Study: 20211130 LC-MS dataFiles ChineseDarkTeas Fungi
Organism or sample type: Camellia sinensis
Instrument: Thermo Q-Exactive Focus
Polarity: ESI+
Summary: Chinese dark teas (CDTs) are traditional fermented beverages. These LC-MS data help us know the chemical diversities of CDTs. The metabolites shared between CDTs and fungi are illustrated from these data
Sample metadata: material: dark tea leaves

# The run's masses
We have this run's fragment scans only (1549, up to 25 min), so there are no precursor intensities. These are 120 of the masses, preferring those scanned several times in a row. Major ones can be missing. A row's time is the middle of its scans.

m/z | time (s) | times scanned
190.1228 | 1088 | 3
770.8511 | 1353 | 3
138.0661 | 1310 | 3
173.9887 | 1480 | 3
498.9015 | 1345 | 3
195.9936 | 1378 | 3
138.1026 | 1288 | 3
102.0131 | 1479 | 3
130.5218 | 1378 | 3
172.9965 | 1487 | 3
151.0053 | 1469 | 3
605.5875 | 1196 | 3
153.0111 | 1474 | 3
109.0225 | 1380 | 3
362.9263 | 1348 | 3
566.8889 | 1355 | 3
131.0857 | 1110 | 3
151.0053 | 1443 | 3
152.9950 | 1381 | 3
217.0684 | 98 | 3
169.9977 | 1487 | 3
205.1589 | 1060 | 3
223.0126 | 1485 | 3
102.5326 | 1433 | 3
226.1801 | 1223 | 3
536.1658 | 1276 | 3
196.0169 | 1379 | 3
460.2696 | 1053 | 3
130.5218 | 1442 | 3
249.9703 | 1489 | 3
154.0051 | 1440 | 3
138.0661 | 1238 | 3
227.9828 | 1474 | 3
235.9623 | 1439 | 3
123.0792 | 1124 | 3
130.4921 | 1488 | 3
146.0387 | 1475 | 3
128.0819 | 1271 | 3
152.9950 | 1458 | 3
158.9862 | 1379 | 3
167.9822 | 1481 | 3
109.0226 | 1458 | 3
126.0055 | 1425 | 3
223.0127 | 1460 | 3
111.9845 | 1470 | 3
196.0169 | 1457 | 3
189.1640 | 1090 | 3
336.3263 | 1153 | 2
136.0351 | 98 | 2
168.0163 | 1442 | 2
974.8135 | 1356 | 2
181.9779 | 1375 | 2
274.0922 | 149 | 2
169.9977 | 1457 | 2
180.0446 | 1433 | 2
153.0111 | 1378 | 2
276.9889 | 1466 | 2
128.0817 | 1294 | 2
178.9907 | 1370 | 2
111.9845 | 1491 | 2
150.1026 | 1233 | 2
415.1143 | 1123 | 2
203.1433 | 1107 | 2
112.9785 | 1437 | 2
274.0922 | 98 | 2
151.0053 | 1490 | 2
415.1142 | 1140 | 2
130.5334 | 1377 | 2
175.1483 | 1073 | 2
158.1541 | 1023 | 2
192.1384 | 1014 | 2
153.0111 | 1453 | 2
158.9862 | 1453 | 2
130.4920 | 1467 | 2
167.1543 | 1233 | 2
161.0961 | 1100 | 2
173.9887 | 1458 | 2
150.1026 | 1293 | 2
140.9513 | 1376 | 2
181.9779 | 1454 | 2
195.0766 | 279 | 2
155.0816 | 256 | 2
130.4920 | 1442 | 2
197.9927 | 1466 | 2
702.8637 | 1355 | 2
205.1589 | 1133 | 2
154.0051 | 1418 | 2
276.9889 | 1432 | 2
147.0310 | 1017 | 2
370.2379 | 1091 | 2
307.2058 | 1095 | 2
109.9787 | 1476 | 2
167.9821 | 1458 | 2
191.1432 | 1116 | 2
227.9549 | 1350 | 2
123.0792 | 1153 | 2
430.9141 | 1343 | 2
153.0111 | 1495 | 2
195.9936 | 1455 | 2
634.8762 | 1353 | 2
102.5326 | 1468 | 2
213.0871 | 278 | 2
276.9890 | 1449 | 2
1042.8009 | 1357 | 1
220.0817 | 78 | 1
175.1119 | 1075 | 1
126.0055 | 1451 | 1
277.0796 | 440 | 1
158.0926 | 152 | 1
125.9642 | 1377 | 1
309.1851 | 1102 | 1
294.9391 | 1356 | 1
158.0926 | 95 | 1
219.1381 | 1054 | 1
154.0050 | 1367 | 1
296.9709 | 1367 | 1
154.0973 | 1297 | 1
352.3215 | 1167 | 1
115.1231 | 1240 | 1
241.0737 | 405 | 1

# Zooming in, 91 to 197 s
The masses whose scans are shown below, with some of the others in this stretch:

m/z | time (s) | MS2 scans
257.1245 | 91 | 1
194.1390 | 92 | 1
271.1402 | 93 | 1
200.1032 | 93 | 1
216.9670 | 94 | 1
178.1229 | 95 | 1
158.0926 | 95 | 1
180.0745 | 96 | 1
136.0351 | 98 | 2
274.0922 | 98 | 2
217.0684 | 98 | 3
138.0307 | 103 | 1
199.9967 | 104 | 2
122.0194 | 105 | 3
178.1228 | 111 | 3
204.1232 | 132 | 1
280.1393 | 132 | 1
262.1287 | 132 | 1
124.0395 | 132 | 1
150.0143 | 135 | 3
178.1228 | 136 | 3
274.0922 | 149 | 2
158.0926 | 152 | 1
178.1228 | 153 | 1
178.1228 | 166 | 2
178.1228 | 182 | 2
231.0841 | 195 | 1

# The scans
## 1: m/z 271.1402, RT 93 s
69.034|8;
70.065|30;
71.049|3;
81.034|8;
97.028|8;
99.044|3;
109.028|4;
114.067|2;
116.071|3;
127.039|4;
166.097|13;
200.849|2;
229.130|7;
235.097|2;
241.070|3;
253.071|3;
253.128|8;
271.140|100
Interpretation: C11H19N4O4+; most likely C11H18N4O4 as [M+H]+. No structure assigned.
Peak formulas, by exact mass: 69.034 = C4H5O+ | 70.065 = C4H8N+ | 71.049 = C4H7O+ | 81.034 = C5H5O+ | 97.028 = C5H5O2+ | 99.044 = C5H7O2+ | 109.028 = C6H5O2+ | 114.067 = C4H8N3O+ | 116.071 = C5H10NO2+ | 127.039 = C6H7O3+ | 166.097 = C8H12N3O+ | 229.130 = C9H17N4O3+ | 271.140 = C11H19N4O4+ precursor

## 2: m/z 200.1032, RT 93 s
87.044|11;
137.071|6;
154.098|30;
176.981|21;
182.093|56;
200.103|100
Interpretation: C8H14N3O3+; most likely C8H13N3O3 as [M+H]+. No structure assigned.
Peak formulas, by exact mass: 87.044 = C4H7O2+ | 137.071 = C7H9N2O+ | 154.098 = C7H12N3O+ | 182.093 = C8H12N3O2+ | 200.103 = C8H14N3O3+ precursor

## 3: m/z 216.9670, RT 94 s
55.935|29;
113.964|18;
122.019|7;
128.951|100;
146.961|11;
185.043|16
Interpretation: Reads as inorganic or metal-containing ion.

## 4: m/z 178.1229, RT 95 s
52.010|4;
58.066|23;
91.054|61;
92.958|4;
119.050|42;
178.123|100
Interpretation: C11H16NO+; most likely C11H15NO as [M+H]+. No structure assigned.
Peak formulas, by exact mass: 58.066 = C3H8N+ | 91.054 = C7H7+ | 119.050 = C8H7O+ | 178.123 = C11H16NO+ precursor

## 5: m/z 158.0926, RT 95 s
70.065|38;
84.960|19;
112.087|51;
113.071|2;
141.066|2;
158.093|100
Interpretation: C6H12N3O2+; most likely C6H11N3O2 as [M+H]+. No structure assigned.
Candidates for C6H11N3O2 [M+H]+, with the chance of each: 0.10 NC1=NCCCC(C(=O)O)N1 | 0.04 2-amino-5-(cyanoamino)pentanoic acid, N#CNCCCC(N)C(=O)O | 0.86 other
Peak formulas, by exact mass: 70.065 = C4H8N+ | 112.087 = C5H10N3+ | 113.071 = C5H9N2O+ | 141.066 = C6H9N2O2+ | 158.093 = C6H12N3O2+ precursor

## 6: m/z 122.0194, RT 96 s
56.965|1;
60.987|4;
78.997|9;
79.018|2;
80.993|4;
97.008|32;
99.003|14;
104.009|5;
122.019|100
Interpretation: Neutral losses: H2O to 104.009.

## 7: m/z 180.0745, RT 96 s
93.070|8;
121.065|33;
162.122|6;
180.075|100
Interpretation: Comes out with scan 5, and the two masses fit one molecule, C6H11N3O2, as [M+H]+ there and [M+Na]+ here. The ion is then C6H11N3NaO2+.

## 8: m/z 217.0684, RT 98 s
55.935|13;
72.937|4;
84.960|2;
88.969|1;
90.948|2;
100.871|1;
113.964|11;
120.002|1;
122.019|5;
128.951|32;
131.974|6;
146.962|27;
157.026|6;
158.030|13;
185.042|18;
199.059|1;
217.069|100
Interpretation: Reads as inorganic or metal-containing ion.

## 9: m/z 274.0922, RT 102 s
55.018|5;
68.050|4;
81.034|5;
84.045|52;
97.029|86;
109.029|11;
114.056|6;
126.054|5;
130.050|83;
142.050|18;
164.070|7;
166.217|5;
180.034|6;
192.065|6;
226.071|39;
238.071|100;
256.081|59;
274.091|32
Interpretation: Composition C11H16NO7+; not identified further.
Candidates for C11H17NO8 [M+H-H2O]+, with the chance of each: 0.12 N-Fructosyl pyroglutamate, O=C(O)C1CCC(=O)N1CC1(O)OC(CO)C(O)C1O | 0.07 O=C(O)C1CCC(=O)N1CC1(O)OCC(O)C(O)C1O | 0.04 O=C(CN1C(=O)CCC1C(=O)O)C(O)C(O)C(O)CO | 0.77 other
Peak formulas, by exact mass: 55.018 = C3H3O+ | 68.050 = C4H6N+ | 81.034 = C5H5O+ | 84.045 = C4H6NO+ | 97.029 = C5H5O2+ | 109.029 = C6H5O2+ | 114.056 = C5H8NO2+ | 126.054 = C6H8NO2+ | 130.050 = C5H8NO3+ | 142.050 = C6H8NO3+ | 164.070 = C9H10NO2+ | 192.065 = C10H10NO3+ | 226.071 = C10H12NO5+ | 238.071 = C11H12NO5+ | 256.081 = C11H14NO6+ | 274.091 = C11H16NO7+ precursor

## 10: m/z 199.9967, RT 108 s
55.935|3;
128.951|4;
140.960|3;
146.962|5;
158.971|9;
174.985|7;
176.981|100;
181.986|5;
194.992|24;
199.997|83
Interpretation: Reads as inorganic or metal-containing ion.

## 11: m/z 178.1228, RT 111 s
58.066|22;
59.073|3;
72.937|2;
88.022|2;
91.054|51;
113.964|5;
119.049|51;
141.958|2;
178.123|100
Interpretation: Composition C11H16NO+; not identified further.
Candidates for C11H16NO [M]+, with the chance of each: 0.34 (3-formylphenyl)methyl-trimethylazanium, C[N+](C)(C)Cc1cccc(C=O)c1 | 0.27 (2-formylphenyl)methyl-trimethylazanium, C[N+](C)(C)Cc1ccccc1C=O | 0.16 trimethyl(phenacyl)azanium, C[N+](C)(C)CC(=O)c1ccccc1 | 0.04 (4-formylphenyl)methyl-trimethylazanium, C[N+](C)(C)Cc1ccc(C=O)cc1 | 0.19 other
Peak formulas, by exact mass: 58.066 = C3H8N+ | 91.054 = C7H7+ | 119.049 = C8H7O+ | 178.123 = C11H16NO+ precursor

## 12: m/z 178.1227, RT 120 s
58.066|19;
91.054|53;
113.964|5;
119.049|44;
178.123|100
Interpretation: Composition C11H16NO+; not identified further.
Candidates for C11H16NO [M]+, with the chance of each: 0.34 (3-formylphenyl)methyl-trimethylazanium, C[N+](C)(C)Cc1cccc(C=O)c1 | 0.27 (2-formylphenyl)methyl-trimethylazanium, C[N+](C)(C)Cc1ccccc1C=O | 0.16 trimethyl(phenacyl)azanium, C[N+](C)(C)CC(=O)c1ccccc1 | 0.04 (4-formylphenyl)methyl-trimethylazanium, C[N+](C)(C)Cc1ccc(C=O)cc1 | 0.19 other
Peak formulas, by exact mass: 58.066 = C3H8N+ | 91.054 = C7H7+ | 119.049 = C8H7O+ | 178.123 = C11H16NO+ precursor

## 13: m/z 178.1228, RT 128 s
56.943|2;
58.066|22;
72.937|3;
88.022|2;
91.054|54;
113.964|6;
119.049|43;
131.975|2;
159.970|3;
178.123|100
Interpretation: Composition C11H16NO+; not identified further.
Candidates for C11H16NO [M]+, with the chance of each: 0.34 (3-formylphenyl)methyl-trimethylazanium, C[N+](C)(C)Cc1cccc(C=O)c1 | 0.27 (2-formylphenyl)methyl-trimethylazanium, C[N+](C)(C)Cc1ccccc1C=O | 0.16 trimethyl(phenacyl)azanium, C[N+](C)(C)CC(=O)c1ccccc1 | 0.04 (4-formylphenyl)methyl-trimethylazanium, C[N+](C)(C)Cc1ccc(C=O)cc1 | 0.19 other
Peak formulas, by exact mass: 58.066 = C3H8N+ | 91.054 = C7H7+ | 119.049 = C8H7O+ | 178.123 = C11H16NO+ precursor

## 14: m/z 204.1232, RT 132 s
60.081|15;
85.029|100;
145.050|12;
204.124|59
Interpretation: Composition C9H18NO4+; not identified further.
Peak formulas, by exact mass: 60.081 = C3H10N+ | 85.029 = C4H5O2+ | 145.050 = C6H9O4+ | 204.124 = C9H18NO4+ precursor

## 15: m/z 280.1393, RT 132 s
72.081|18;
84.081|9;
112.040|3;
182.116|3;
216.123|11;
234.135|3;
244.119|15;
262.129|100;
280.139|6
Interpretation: C11H22NO7+; most likely C11H21NO7 as [M+H]+. No structure assigned. Likely class: Carboxylic acids and derivatives.
Candidates for C11H21NO7 [M+H]+, with the chance of each: 0.10 CC(C)C(NCC(=O)C(O)C(O)C(O)CO)C(=O)O | 0.08 N-(1-Deoxy-1-fructosyl)valine, CC(C)C(NCC1(O)OC(CO)C(O)C1O)C(=O)O | 0.08 N-(1-deoxy-fructopyranos-1-yl)-valine betaine, CC(C)C(NCC1(O)OCC(O)C(O)C1O)C(=O)O | 0.74 other
Peak formulas, by exact mass: 72.081 = C4H10N+ | 84.081 = C5H10N+ | 216.123 = C10H18NO4+ | 244.119 = C11H18NO5+ | 262.129 = C11H20NO6+ | 280.139 = C11H22NO7+ precursor

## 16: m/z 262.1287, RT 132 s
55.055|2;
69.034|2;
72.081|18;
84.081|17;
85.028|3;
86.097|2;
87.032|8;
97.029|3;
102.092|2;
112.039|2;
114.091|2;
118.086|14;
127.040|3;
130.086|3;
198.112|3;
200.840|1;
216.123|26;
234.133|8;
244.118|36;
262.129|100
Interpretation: Elutes with scan 15, and together they fit one molecule, C11H21NO7, as [M+H]+ there and [M+H-H2O]+ here. That would make the ion C11H20NO6+.
Peak formulas, by exact mass: 55.055 = C4H7+ | 69.034 = C4H5O+ | 72.081 = C4H10N+ | 84.081 = C5H10N+ | 85.028 = C4H5O2+ | 86.097 = C5H12N+ | 97.029 = C5H5O2+ | 102.092 = C5H12NO+ | 112.039 = C5H6NO2+ | 114.091 = C6H12NO+ | 118.086 = C5H12NO2+ | 127.040 = C6H7O3+ | 130.086 = C6H12NO2+ | 198.112 = C10H16NO3+ | 216.123 = C10H18NO4+ | 234.133 = C10H20NO5+ | 244.118 = C11H18NO5+ | 262.129 = C11H20NO6+ precursor

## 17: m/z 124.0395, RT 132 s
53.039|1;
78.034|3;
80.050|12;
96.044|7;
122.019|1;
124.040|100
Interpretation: Likely nicotinic acid, O=C(O)c1cccnc1 (C6H5NO2, [M+H]+).
Candidates for C6H5NO2 [M+H]+, with the chance of each: 0.74 nicotinic acid, O=C(O)c1cccnc1 | 0.07 Isonicotinic acid, O=C(O)c1ccncc1 | 0.03 1,4-dihydrofuro[3,4-b]pyrrol-6-one, O=C1OCc2cc[nH]c21 | 0.16 other
Peak formulas, by exact mass: 53.039 = C4H5+ | 78.034 = C5H4N+ | 80.050 = C5H6N+ | 96.044 = C5H6NO+ | 124.040 = C6H6NO2+ precursor

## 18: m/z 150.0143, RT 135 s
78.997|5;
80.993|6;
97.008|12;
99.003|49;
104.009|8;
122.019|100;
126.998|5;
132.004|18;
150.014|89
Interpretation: Neutral losses: H2O to 132.004, CO to 122.019.

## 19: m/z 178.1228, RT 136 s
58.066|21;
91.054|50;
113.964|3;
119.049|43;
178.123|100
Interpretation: Composition C11H16NO+; not identified further.
Candidates for C11H16NO [M]+, with the chance of each: 0.34 (3-formylphenyl)methyl-trimethylazanium, C[N+](C)(C)Cc1cccc(C=O)c1 | 0.27 (2-formylphenyl)methyl-trimethylazanium, C[N+](C)(C)Cc1ccccc1C=O | 0.16 trimethyl(phenacyl)azanium, C[N+](C)(C)CC(=O)c1ccccc1 | 0.04 (4-formylphenyl)methyl-trimethylazanium, C[N+](C)(C)Cc1ccc(C=O)cc1 | 0.19 other
Peak formulas, by exact mass: 58.066 = C3H8N+ | 91.054 = C7H7+ | 119.049 = C8H7O+ | 178.123 = C11H16NO+ precursor

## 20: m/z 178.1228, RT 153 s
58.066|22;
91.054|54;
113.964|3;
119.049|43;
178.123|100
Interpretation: Composition C11H16NO+; not identified further.
Candidates for C11H16NO [M]+, with the chance of each: 0.34 (3-formylphenyl)methyl-trimethylazanium, C[N+](C)(C)Cc1cccc(C=O)c1 | 0.27 (2-formylphenyl)methyl-trimethylazanium, C[N+](C)(C)Cc1ccccc1C=O | 0.16 trimethyl(phenacyl)azanium, C[N+](C)(C)CC(=O)c1ccccc1 | 0.04 (4-formylphenyl)methyl-trimethylazanium, C[N+](C)(C)Cc1ccc(C=O)cc1 | 0.19 other
Peak formulas, by exact mass: 58.066 = C3H8N+ | 91.054 = C7H7+ | 119.049 = C8H7O+ | 178.123 = C11H16NO+ precursor

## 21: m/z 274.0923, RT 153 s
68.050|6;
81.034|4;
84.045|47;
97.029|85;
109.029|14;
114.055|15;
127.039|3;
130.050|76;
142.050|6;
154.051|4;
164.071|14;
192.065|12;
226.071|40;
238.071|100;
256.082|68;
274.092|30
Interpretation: Composition C11H16NO7+; not identified further. Likely class: Carboxylic acids and derivatives.
Candidates for C11H17NO8 [M+H-H2O]+, with the chance of each: 0.12 N-Fructosyl pyroglutamate, O=C(O)C1CCC(=O)N1CC1(O)OC(CO)C(O)C1O | 0.07 O=C(O)C1CCC(=O)N1CC1(O)OCC(O)C(O)C1O | 0.04 O=C(CN1C(=O)CCC1C(=O)O)C(O)C(O)C(O)CO | 0.77 other
Peak formulas, by exact mass: 68.050 = C4H6N+ | 84.045 = C4H6NO+ | 97.029 = C5H5O2+ | 109.029 = C6H5O2+ | 114.055 = C5H8NO2+ | 130.050 = C5H8NO3+ | 142.050 = C6H8NO3+ | 154.051 = C7H8NO3+ | 164.071 = C9H10NO2+ | 192.065 = C10H10NO3+ | 226.071 = C10H12NO5+ | 238.071 = C11H12NO5+ | 256.082 = C11H14NO6+ | 274.092 = C11H16NO7+ precursor

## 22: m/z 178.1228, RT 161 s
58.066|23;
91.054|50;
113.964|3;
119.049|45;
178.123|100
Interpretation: Composition C11H16NO+; not identified further.
Candidates for C11H16NO [M]+, with the chance of each: 0.34 (3-formylphenyl)methyl-trimethylazanium, C[N+](C)(C)Cc1cccc(C=O)c1 | 0.27 (2-formylphenyl)methyl-trimethylazanium, C[N+](C)(C)Cc1ccccc1C=O | 0.16 trimethyl(phenacyl)azanium, C[N+](C)(C)CC(=O)c1ccccc1 | 0.04 (4-formylphenyl)methyl-trimethylazanium, C[N+](C)(C)Cc1ccc(C=O)cc1 | 0.19 other
Peak formulas, by exact mass: 58.066 = C3H8N+ | 91.054 = C7H7+ | 119.049 = C8H7O+ | 178.123 = C11H16NO+ precursor

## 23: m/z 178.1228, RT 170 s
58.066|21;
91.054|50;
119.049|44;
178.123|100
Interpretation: Composition C11H16NO+; not identified further.
Candidates for C11H16NO [M]+, with the chance of each: 0.34 (3-formylphenyl)methyl-trimethylazanium, C[N+](C)(C)Cc1cccc(C=O)c1 | 0.27 (2-formylphenyl)methyl-trimethylazanium, C[N+](C)(C)Cc1ccccc1C=O | 0.16 trimethyl(phenacyl)azanium, C[N+](C)(C)CC(=O)c1ccccc1 | 0.04 (4-formylphenyl)methyl-trimethylazanium, C[N+](C)(C)Cc1ccc(C=O)cc1 | 0.19 other
Peak formulas, by exact mass: 58.066 = C3H8N+ | 91.054 = C7H7+ | 119.049 = C8H7O+ | 178.123 = C11H16NO+ precursor

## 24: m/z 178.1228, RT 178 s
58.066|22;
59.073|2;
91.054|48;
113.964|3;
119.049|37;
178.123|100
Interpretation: Composition C11H16NO+; not identified further.
Candidates for C11H16NO [M]+, with the chance of each: 0.34 (3-formylphenyl)methyl-trimethylazanium, C[N+](C)(C)Cc1cccc(C=O)c1 | 0.27 (2-formylphenyl)methyl-trimethylazanium, C[N+](C)(C)Cc1ccccc1C=O | 0.16 trimethyl(phenacyl)azanium, C[N+](C)(C)CC(=O)c1ccccc1 | 0.04 (4-formylphenyl)methyl-trimethylazanium, C[N+](C)(C)Cc1ccc(C=O)cc1 | 0.19 other
Peak formulas, by exact mass: 58.066 = C3H8N+ | 91.054 = C7H7+ | 119.049 = C8H7O+ | 178.123 = C11H16NO+ precursor

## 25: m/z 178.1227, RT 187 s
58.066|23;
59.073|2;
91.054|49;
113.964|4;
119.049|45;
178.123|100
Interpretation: Composition C11H16NO+; not identified further.
Candidates for C11H16NO [M]+, with the chance of each: 0.34 (3-formylphenyl)methyl-trimethylazanium, C[N+](C)(C)Cc1cccc(C=O)c1 | 0.27 (2-formylphenyl)methyl-trimethylazanium, C[N+](C)(C)Cc1ccccc1C=O | 0.16 trimethyl(phenacyl)azanium, C[N+](C)(C)CC(=O)c1ccccc1 | 0.04 (4-formylphenyl)methyl-trimethylazanium, C[N+](C)(C)Cc1ccc(C=O)cc1 | 0.19 other
Peak formulas, by exact mass: 58.066 = C3H8N+ | 91.054 = C7H7+ | 119.049 = C8H7O+ | 178.123 = C11H16NO+ precursor

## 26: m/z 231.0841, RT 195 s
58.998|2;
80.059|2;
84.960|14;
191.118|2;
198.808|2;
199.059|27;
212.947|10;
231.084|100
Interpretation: Best ion formula, uncertain: C8H16NaO6+.
Candidates for C8H16O6 [M+Na]+, with the chance of each: 0.12 2-(hydroxymethyl)-4,6-dimethoxyoxane-3,5-diol, COC1OC(CO)C(O)C(OC)C1O | 0.88 other
Peak formulas, by exact mass: 199.059 = C7H12NaO5+ | 231.084 = C8H16NaO6+ precursor

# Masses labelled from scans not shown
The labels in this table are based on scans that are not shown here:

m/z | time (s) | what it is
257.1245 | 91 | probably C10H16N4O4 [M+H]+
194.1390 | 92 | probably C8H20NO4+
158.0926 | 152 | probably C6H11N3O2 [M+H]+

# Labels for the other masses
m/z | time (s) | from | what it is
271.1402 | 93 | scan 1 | probably C11H18N4O4 [M+H]+
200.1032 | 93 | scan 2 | probably C8H13N3O3 [M+H]+
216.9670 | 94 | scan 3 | probably an inorganic or metal-containing ion
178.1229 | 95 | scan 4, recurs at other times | probably C11H15NO [M+H]+ (perhaps background, or a peak's tail)
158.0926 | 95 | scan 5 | probably C6H11N3O2 [M+H]+
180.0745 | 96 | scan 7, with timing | probably [M+Na]+ of the molecule that gives 158.0926 (C6H11N3O2)
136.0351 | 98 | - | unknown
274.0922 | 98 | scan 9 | C11H16NO7+
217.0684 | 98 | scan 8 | probably an inorganic or metal-containing ion
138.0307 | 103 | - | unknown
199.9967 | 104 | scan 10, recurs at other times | probably an inorganic or metal-containing ion (perhaps background, or a peak's tail)
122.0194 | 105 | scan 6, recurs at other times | unknown (perhaps background, or a peak's tail)
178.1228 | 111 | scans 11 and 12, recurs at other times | C11H16NO+ (perhaps background, or a peak's tail)
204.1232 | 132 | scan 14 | C9H18NO4+
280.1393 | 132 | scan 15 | probably C11H21NO7 [M+H]+
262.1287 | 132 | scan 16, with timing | probably [M+H-H2O]+ of the molecule that gives 280.1393 (C11H21NO7)
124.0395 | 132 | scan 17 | likely nicotinic acid, C6H5NO2 [M+H]+
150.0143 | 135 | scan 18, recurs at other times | unknown (perhaps background, or a peak's tail)
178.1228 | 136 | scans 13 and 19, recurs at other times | C11H16NO+ (perhaps background, or a peak's tail)
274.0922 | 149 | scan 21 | C11H16NO7+
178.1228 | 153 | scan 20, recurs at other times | C11H16NO+ (perhaps background, or a peak's tail)
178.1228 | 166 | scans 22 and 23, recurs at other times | C11H16NO+ (perhaps background, or a peak's tail)
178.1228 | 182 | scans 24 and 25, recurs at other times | C11H16NO+ (perhaps background, or a peak's tail)
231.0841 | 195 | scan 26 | tentatively C8H16NaO6+

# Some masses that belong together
- At 95 s, 2 masses probably come from one molecule, C6H11N3O2: 158.0926 [M+H]+ and 180.0745 [M+Na]+.
- At 132 s, 2 masses probably come from one molecule, C11H21NO7: 280.1393 [M+H]+ and 262.1287 [M+H-H2O]+.